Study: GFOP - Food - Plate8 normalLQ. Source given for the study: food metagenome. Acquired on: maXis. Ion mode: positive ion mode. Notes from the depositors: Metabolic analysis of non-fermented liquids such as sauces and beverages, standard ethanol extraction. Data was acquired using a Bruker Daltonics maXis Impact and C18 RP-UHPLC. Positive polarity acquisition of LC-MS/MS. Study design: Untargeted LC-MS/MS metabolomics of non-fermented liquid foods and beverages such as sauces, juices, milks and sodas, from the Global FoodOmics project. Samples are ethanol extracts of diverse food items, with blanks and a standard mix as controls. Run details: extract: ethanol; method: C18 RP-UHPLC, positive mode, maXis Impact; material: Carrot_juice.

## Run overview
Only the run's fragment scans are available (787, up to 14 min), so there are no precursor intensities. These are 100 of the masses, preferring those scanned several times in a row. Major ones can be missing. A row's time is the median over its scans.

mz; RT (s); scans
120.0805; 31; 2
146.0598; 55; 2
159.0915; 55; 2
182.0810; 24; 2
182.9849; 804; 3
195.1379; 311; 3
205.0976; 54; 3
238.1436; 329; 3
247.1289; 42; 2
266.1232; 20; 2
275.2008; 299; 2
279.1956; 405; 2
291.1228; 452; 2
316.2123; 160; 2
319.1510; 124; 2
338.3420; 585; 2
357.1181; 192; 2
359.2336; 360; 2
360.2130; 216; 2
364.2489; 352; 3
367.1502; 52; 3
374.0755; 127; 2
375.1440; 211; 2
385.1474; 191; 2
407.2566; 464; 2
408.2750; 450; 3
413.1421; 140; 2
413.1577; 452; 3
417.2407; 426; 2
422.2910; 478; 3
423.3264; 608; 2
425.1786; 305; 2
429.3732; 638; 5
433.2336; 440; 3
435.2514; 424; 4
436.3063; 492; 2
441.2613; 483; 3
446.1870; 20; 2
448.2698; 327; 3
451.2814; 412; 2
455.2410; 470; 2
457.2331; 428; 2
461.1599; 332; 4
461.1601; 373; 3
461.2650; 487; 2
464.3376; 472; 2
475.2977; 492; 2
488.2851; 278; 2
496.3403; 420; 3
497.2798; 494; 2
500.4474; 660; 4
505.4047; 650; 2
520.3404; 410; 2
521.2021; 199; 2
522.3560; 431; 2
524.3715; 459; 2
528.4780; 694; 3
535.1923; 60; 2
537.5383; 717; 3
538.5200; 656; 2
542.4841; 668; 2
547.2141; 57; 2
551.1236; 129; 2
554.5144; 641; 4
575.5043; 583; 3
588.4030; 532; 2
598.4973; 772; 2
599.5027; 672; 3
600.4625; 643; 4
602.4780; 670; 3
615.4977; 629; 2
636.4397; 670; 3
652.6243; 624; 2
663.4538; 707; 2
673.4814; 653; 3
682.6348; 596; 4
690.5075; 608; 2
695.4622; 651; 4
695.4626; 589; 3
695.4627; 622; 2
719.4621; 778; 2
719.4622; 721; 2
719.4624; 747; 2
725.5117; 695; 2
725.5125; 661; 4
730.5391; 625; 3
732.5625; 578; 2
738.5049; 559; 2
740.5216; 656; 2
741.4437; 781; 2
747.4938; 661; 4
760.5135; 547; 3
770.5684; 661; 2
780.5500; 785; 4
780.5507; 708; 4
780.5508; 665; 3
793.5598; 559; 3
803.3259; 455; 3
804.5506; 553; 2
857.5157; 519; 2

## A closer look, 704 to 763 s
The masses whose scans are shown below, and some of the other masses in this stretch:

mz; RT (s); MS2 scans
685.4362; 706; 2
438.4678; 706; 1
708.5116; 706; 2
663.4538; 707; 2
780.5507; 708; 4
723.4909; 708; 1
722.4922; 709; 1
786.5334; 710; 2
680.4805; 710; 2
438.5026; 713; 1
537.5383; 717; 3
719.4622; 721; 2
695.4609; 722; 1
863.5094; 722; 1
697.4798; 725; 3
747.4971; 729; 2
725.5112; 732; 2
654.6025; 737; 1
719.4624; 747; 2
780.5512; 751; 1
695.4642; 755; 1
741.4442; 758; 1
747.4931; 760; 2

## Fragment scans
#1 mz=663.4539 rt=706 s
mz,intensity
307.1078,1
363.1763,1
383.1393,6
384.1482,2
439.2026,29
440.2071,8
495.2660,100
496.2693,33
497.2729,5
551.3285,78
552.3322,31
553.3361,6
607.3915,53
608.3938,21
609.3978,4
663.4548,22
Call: [M+H]+ of Tris(2,4-di-tert-butylphenyl)phosphate (C42H63O4P); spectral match. CC(C)(C)c1ccc(OP(=O)(Oc2ccc(C(C)(C)C)cc2C(C)(C)C)Oc2ccc(C(C)(C)C)cc2C(C)(C)C)c(C(C)(C)C)c1.
Assigned peaks: 383.1393 = C22H24O4P+ | 439.2026 = C26H32O4P+ | 495.2660 = C30H40O4P+ | 551.3285 = C34H48O4P+ | 607.3915 = C38H56O4P+ | 663.4548 = C42H64O4P+ precursor

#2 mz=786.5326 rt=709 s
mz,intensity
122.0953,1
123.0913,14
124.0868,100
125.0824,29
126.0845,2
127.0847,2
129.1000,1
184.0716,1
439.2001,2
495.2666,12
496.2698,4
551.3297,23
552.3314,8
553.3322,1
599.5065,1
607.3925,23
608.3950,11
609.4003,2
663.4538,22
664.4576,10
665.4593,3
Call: Fragments with one fitting formula: 124.0868 C6H10N3+, 123.0913 C7H11N2+.

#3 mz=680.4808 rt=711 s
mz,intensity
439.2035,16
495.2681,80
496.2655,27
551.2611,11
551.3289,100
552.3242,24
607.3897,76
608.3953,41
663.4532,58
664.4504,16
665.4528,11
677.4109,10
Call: Comes out with scan 1, and the two masses fit one molecule, C42H63O4P, as [M+H]+ there and [M+NH4]+ here. The ion is then C42H67NO4P+.
Assigned peaks: 439.2035 = C26H32O4P+ | 551.3289 = C34H48O4P+ | 552.3242 = C33H47NO4P+ | 607.3897 = C38H56O4P+ | 663.4532 = C42H64O4P+ | 664.4504 = C41H63NO4P+

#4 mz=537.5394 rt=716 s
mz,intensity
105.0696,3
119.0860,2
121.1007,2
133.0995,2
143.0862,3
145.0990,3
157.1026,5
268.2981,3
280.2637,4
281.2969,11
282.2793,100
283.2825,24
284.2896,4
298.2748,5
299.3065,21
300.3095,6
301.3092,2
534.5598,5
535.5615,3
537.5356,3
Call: [M+H]+ of C34H68N2O2; a weak lead is N-[2-(hexadecanoylamino)ethyl]hexadecanamide, CCCCCCCCCCCCCCCC(=O)NCCNC(=O)CCCCCCCCCCCCCCC or something close to it. (p = 0.50). Likely class: Fatty Acyls.
Chance of each structure for C34H68N2O2 [M+H]+: N-[2-(hexadecanoylamino)ethyl]hexadecanamide, CCCCCCCCCCCCCCCC(=O)NCCNC(=O)CCCCCCCCCCCCCCC, p=37% | not listed, p=63%
Assigned peaks: 280.2637 = C18H34NO+ | 282.2793 = C18H36NO+ | 298.2748 = C18H36NO2+ | 299.3065 = C18H39N2O+ | 537.5356 = C34H69N2O2+ precursor

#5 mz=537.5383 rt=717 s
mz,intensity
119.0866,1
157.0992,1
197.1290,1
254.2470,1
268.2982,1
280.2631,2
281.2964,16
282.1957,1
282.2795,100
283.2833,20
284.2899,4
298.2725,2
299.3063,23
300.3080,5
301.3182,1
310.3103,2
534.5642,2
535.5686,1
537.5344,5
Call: [M+H]+ of C34H68N2O2; a weak lead is N-[2-(hexadecanoylamino)ethyl]hexadecanamide, CCCCCCCCCCCCCCCC(=O)NCCNC(=O)CCCCCCCCCCCCCCC or something close to it. (p = 0.68). Likely class: Fatty Acyls.
Assigned peaks: 282.2795 = C18H36NO+ | 299.3063 = C18H39N2O+ | 537.5344 = C34H69N2O2+ precursor

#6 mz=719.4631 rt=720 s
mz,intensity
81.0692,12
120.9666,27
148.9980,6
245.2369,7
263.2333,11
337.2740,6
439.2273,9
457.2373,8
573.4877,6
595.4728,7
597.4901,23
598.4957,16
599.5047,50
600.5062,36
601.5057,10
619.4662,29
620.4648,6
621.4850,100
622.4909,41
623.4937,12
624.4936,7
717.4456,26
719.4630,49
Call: Likely formula C39H69O8P ([M+Na]+, ion C39H69NaO8P+). (p = 0.95). Likely class: Glycerophospholipids.
Assigned peaks: 81.0692 = C6H9+ | 148.9980 = C2H7NaO4P+ | 263.2333 = C16H32NaO+ | 337.2740 = C21H37O3+ | 573.4877 = C37H65O4+ | 621.4850 = C39H66NaO4+ | 719.4630 = C39H69NaO8P+ precursor

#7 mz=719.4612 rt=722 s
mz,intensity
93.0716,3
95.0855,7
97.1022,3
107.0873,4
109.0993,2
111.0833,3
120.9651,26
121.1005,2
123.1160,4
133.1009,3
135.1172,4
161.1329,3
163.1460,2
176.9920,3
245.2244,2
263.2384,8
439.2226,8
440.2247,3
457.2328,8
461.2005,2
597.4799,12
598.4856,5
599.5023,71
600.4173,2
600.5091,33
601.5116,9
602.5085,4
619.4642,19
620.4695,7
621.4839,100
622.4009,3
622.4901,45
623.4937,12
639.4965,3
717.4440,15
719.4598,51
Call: Likely formula C39H69O8P ([M+Na]+, ion C39H69NaO8P+). (p = 0.96). Likely class: Glycerophospholipids.
Assigned peaks: 95.0855 = C7H11+ | 123.1160 = C9H15+ | 599.5023 = C37H68NaO4+ | 621.4839 = C39H66NaO4+ | 719.4598 = C39H69NaO8P+ precursor

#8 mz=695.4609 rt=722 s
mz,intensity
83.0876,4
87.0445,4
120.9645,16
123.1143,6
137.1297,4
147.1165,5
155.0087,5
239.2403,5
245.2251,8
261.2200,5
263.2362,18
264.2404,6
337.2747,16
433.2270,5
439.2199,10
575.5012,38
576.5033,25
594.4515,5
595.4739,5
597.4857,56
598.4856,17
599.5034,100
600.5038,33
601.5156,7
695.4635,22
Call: Ion formula C37H69NaO8P+; adduct and structure open.

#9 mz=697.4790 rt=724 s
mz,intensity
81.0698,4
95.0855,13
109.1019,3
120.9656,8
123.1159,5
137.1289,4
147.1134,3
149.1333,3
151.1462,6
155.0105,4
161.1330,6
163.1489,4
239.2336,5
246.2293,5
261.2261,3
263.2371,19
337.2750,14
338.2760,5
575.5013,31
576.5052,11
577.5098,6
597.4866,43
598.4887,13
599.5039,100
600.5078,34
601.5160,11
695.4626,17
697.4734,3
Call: Likely formula C39H69O8P ([M+H]+, ion C39H70O8P+). (p = 0.89). Likely class: Glycerophospholipids.
Assigned peaks: 95.0855 = C7H11+ | 123.1159 = C9H15+ | 155.0105 = C3H8O5P+ | 161.1330 = C12H17+ | 263.2371 = C18H31O+ | 575.5013 = C37H67O4+ | 597.4866 = C39H65O4+ | 599.5039 = C39H67O4+ | 601.5160 = C39H69O4+ | 697.4734 = C39H70O8P+ precursor

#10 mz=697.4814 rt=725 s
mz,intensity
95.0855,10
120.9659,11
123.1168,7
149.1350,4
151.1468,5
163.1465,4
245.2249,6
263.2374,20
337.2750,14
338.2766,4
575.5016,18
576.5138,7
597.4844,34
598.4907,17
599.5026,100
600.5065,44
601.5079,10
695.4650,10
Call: Likely formula C39H69O8P ([M+H]+, ion C39H70O8P+). (p = 0.88). Likely class: Glycerophospholipids.
Assigned peaks: 95.0855 = C7H11+ | 123.1168 = C9H15+ | 263.2374 = C18H31O+ | 575.5016 = C37H67O4+ | 597.4844 = C39H65O4+ | 599.5026 = C39H67O4+

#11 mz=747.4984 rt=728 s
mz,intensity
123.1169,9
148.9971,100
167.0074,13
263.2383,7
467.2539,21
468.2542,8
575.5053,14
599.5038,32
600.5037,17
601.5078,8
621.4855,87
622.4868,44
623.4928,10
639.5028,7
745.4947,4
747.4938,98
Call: Likely formula C41H73O8P ([M+Na]+, ion C41H73NaO8P+). (p = 0.99). Likely class: Glycerophospholipids.
Assigned peaks: 123.1169 = C9H15+ | 148.9971 = C2H7NaO4P+ | 167.0074 = C2H9NaO5P+ | 575.5053 = C37H67O4+ | 599.5038 = C39H67O4+ | 747.4938 = C41H73NaO8P+ precursor

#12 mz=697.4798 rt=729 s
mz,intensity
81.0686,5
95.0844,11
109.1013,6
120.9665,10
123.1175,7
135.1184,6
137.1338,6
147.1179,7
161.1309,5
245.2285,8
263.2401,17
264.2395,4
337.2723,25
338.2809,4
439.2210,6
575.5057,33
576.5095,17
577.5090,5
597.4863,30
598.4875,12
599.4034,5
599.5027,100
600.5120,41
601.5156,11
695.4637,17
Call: Likely formula C39H69O8P ([M+H]+, ion C39H70O8P+). (p = 0.89). Likely class: Glycerophospholipids.
Assigned peaks: 109.1013 = C8H13+ | 123.1175 = C9H15+ | 337.2723 = C21H37O3+ | 576.5095 = C37H68O4+• | 597.4863 = C39H65O4+ | 599.5027 = C39H67O4+ | 600.5120 = C39H68O4+•

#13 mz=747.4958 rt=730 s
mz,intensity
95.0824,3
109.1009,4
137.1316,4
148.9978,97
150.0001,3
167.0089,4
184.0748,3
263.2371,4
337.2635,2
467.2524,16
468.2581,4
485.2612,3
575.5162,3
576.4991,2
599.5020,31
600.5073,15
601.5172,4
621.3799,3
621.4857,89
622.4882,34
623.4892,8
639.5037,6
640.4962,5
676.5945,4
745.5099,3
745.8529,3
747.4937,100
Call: Likely formula C41H73O8P ([M+Na]+, ion C41H73NaO8P+). (p = 0.99). Likely class: Glycerophospholipids.
Assigned peaks: 109.1009 = C8H13+ | 137.1316 = C10H17+ | 148.9978 = C2H7NaO4P+ | 467.2524 = C23H41NaO6P+ | 747.4937 = C41H73NaO8P+ precursor

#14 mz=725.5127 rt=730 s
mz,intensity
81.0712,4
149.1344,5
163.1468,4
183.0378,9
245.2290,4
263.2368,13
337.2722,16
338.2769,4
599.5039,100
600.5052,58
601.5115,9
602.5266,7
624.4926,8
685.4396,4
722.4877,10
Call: Best ion formula, uncertain: C39H75NaO8P+.

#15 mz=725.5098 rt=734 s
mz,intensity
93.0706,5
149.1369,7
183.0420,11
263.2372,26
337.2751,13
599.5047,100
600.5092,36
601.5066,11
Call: Likely formula C41H73O8P ([M+H]+, ion C41H74O8P+). (p = 0.95).
Assigned peaks: 93.0706 = C7H9+ | 183.0420 = C5H12O5P+ | 263.2372 = C18H31O+ | 599.5047 = C39H67O4+

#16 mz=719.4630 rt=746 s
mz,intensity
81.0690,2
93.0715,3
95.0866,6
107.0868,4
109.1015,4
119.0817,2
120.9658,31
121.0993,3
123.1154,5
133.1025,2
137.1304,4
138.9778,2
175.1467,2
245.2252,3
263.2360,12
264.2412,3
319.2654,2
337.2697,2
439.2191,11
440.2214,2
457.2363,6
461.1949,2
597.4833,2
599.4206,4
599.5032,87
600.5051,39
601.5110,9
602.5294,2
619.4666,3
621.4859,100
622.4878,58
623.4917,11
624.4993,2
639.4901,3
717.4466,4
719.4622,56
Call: Ion formula C39H69NaO8P+; adduct and structure open. This ion alone may not settle the call.

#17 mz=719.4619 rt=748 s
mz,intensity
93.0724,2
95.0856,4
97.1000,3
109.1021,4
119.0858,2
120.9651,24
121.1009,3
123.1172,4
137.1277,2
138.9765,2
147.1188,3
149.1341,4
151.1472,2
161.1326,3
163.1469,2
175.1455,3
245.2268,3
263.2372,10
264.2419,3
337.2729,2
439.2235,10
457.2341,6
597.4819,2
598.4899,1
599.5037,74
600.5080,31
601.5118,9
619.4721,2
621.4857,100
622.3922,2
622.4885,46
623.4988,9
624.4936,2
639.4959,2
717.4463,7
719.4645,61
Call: Likely formula C39H69O8P ([M+Na]+, ion C39H69NaO8P+).

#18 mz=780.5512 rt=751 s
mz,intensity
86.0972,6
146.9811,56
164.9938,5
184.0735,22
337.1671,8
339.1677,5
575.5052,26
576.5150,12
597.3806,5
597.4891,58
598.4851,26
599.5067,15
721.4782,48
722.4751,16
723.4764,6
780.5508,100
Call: Likely formula C42H80NO8P ([M+Na]+, ion C42H80NNaO8P+). (p = 0.73). Likely class: Glycerophospholipids.
Assigned peaks: 86.0972 = C5H12N+ | 146.9811 = C2H5NaO4P+ | 576.5150 = C40H66NO+ | 597.4891 = C39H65O4+ | 721.4782 = C39H71NaO8P+ | 722.4751 = C38H70NNaO8P+ | 780.5508 = C42H80NNaO8P+ precursor

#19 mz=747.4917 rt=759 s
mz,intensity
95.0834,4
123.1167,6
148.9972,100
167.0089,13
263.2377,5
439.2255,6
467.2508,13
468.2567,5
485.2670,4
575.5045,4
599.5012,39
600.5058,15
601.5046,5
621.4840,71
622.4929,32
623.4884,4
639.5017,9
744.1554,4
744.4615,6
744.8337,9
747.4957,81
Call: Likely formula C41H73O8P ([M+Na]+, ion C41H73NaO8P+). (p = 0.99). Likely class: Glycerophospholipids.
Assigned peaks: 123.1167 = C9H15+ | 148.9972 = C2H7NaO4P+ | 263.2377 = C18H31O+ | 439.2255 = C23H36O6P+ | 467.2508 = C23H41NaO6P+ | 575.5045 = C37H67O4+ | 747.4957 = C41H73NaO8P+ precursor

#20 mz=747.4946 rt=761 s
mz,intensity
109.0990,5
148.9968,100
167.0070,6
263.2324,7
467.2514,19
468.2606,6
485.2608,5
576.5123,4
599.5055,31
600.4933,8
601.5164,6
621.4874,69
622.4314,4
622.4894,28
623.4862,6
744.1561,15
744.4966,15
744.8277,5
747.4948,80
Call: Likely formula C41H73O8P ([M+Na]+, ion C41H73NaO8P+). (p = 0.94).
Chance of each structure for C41H73O8P [M+Na]+: CCCCCC=CCC=CCCCCCCCC(=O)OCC(COP(=O)(O)OCC)OC(=O)CCCCCCCC=CCC=CCCCCC, p=11% | CCCCCC=CCC=CCC=CCC=CCCCC(=O)OC(COC(=O)CCCCCCCCCCCCCCC)COP(=O)(O)OCC, p=9% | not listed, p=80%
Assigned peaks: 148.9968 = C2H7NaO4P+ | 167.0070 = C2H9NaO5P+ | 467.2514 = C23H41NaO6P+ | 599.5055 = C39H67O4+ | 747.4948 = C41H73NaO8P+ precursor

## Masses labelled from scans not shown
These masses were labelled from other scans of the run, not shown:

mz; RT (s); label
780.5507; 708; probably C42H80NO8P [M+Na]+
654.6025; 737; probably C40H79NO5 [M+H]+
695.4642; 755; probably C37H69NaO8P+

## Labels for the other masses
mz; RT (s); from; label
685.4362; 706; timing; probably [M+Na]+ of the molecule that gives 663.4538 (putatively Tris(2,4-di-tert-butylphenyl)phosphate), usually a lab contaminant
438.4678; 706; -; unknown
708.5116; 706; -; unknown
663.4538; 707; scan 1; putatively Tris(2,4-di-tert-butylphenyl)phosphate, C42H63O4P [M+H]+, usually a lab contaminant
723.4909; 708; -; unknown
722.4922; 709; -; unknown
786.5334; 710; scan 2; unknown
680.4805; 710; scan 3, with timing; probably [M+NH4]+ of the molecule that gives 663.4538 (putatively Tris(2,4-di-tert-butylphenyl)phosphate), usually a lab contaminant
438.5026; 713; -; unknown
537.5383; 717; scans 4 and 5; tentatively N-[2-(hexadecanoylamino)ethyl]hexadecanamide or an isomer, C34H68N2O2 [M+H]+, usually a lab contaminant
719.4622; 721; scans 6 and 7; probably C39H69O8P [M+Na]+
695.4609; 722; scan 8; probably C37H69NaO8P+
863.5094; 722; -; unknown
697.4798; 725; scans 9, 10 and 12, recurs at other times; probably C39H69O8P [M+H]+ (perhaps background, or a peak's tail)
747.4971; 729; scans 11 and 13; probably C41H73O8P [M+Na]+
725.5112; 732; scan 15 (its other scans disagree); probably C41H73O8P [M+H]+
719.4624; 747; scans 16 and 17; probably C39H69O8P [M+Na]+
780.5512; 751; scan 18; probably C42H80NO8P [M+Na]+
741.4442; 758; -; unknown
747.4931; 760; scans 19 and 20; probably C41H73O8P [M+Na]+

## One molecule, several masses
- At 707 s, 3 masses probably come from one molecule, putatively Tris(2,4-di-tert-butylphenyl)phosphate (C42H63O4P), usually a lab contaminant: 663.4538 [M+H]+, 685.4362 [M+Na]+ and 680.4805 [M+NH4]+.